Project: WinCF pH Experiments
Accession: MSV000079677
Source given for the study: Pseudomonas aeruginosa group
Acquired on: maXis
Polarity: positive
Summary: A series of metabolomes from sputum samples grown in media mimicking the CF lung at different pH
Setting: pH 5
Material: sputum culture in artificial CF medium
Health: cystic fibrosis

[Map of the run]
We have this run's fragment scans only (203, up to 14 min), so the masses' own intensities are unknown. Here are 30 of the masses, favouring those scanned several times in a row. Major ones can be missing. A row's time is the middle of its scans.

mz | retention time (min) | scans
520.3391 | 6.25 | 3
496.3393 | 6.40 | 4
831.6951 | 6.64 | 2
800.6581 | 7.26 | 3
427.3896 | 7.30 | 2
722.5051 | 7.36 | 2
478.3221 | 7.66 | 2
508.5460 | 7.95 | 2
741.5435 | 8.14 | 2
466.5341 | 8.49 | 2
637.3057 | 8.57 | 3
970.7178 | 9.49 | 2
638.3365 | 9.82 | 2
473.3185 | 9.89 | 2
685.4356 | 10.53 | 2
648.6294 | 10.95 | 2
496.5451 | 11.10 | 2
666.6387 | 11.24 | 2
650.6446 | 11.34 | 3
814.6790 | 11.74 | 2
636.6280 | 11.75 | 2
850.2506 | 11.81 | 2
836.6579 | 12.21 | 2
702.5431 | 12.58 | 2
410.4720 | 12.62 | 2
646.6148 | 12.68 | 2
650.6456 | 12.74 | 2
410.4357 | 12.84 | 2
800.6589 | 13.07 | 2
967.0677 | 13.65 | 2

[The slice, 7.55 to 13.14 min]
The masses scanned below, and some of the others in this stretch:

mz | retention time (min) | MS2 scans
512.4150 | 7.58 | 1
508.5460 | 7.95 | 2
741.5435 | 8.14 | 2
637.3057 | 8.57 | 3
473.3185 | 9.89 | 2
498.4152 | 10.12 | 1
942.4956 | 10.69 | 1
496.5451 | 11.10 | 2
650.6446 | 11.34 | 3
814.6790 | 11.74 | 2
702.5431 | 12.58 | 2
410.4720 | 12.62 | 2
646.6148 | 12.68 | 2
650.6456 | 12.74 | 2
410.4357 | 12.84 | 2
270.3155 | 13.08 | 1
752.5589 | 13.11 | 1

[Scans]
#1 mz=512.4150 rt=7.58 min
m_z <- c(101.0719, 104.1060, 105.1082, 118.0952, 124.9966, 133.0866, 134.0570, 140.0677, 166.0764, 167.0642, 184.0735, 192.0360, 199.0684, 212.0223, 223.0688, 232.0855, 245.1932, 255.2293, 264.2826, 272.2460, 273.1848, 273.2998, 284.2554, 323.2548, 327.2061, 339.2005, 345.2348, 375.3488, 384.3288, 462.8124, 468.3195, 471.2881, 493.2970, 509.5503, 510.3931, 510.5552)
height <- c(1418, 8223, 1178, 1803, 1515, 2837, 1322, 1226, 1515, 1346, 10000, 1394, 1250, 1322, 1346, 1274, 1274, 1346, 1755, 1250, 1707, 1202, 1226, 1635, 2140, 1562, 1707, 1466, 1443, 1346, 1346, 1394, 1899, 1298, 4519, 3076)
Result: Low-mass fragments fit 133.0866 C6H13O3+, 104.1060 C5H14NO+, 101.0719 C4H9N2O+. Possible markers: 133.0866 (polyethylene glycol unit), 104.1060 (choline). Formula: undetermined. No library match.

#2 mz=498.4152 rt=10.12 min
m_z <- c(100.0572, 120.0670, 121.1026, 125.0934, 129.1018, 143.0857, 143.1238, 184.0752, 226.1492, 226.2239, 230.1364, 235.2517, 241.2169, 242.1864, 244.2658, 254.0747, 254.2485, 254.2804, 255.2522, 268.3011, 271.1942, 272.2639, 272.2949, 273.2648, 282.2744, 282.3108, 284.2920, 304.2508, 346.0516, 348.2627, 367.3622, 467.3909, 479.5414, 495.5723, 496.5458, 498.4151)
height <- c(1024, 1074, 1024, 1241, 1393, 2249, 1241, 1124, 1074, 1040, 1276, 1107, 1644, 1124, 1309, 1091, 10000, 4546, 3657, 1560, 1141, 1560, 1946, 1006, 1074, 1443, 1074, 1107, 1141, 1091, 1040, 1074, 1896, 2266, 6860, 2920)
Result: Low-mass fragments fit 143.0857 C11H11+. Formula: undetermined. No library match.

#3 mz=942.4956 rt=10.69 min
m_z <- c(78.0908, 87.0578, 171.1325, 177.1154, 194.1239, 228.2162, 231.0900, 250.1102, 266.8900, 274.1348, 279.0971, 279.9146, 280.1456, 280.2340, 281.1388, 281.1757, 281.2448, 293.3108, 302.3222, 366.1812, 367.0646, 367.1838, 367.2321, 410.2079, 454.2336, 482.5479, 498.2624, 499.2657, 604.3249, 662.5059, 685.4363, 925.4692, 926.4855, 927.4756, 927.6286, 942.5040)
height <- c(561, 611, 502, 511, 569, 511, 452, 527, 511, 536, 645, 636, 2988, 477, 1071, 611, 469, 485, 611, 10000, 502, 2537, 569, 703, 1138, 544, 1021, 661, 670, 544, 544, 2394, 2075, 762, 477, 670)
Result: Tentative composition C50H68N7O11+.
Peak formulas, by exact mass:
  194.1239 C5H16N5O3+
  231.0900 C16H11N2+
  280.2340 C11H30N5O3+
  281.2448 C14H29N6+
  366.1812 C21H24N3O3+
  662.5059 C45H64N3O+
  925.4692 C50H65N6O11+ (loss of NH3)
  942.5040 C50H68N7O11+ (precursor)

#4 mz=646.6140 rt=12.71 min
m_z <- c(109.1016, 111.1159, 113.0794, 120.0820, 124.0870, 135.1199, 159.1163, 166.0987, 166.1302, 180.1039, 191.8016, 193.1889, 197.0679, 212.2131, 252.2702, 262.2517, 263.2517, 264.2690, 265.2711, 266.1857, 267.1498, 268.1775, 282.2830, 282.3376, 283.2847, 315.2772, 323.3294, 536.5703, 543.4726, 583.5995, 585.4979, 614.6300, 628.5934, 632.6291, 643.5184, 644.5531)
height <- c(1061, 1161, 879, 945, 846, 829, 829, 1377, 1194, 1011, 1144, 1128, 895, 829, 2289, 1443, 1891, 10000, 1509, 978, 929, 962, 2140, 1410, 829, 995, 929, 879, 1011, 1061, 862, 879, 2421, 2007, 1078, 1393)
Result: Ion C42H80NO3+, likely [M+H]+ of C42H79NO3; structure open.

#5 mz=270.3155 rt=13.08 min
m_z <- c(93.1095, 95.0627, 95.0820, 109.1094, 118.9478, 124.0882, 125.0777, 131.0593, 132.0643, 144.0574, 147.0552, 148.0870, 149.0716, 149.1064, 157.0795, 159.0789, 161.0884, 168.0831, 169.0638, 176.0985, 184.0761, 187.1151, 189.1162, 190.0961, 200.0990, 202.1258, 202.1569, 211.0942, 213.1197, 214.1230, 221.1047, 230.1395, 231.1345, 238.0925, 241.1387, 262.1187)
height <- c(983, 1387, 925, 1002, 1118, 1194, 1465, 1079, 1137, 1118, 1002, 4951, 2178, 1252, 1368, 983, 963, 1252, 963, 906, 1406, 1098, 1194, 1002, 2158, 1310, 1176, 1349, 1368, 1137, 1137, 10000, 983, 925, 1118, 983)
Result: Tentative composition C18H40N+. Some main peaks are unassigned, so the spectrum may be mixed.

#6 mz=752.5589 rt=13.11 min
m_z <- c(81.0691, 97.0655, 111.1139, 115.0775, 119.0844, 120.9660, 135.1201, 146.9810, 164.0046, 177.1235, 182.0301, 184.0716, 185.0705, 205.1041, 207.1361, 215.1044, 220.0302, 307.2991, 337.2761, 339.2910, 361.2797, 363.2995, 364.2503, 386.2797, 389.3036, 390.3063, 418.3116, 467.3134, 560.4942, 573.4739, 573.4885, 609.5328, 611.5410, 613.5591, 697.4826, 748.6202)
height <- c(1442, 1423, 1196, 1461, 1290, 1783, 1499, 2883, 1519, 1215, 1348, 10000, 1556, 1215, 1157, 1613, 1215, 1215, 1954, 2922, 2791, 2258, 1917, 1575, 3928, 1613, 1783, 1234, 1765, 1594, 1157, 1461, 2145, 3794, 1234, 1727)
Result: Tentative composition C43H79NO7P+. Class: Glycerophospholipids.
Peak formulas, by exact mass:
  81.0691 C6H9+
  97.0655 C6H9O+
  119.0844 C9H11+
  215.1044 C7H20O5P+
  307.2991 C21H39O+
  337.2761 C24H35N+•
  363.2995 C20H44O3P+
  386.2797 C21H41NO3P+
  389.3036 C25H41O3+
  467.3134 C23H48O7P+
  573.4885 C37H65O4+ (loss of C6H14NO3P)
  611.5410 C41H71O3+ (loss of C2H8NO4P)

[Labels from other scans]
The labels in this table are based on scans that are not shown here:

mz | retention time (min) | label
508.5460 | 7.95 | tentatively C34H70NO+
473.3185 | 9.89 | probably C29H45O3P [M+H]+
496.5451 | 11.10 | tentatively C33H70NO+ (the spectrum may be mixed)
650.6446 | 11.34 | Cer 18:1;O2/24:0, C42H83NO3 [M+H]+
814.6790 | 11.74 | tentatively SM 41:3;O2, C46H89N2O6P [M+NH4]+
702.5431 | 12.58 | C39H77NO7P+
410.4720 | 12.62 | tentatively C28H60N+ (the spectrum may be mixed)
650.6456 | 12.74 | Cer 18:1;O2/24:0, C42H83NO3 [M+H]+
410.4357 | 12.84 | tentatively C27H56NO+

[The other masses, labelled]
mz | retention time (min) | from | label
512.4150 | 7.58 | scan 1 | no label
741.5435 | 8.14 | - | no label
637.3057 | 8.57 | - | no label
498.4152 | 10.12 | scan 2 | no label
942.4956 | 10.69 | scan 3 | tentatively C50H68N7O11+
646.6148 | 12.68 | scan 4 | probably C42H79NO3 [M+H]+
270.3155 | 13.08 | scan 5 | tentatively C18H40N+ (the spectrum may be mixed)
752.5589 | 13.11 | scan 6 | tentatively C43H79NO7P+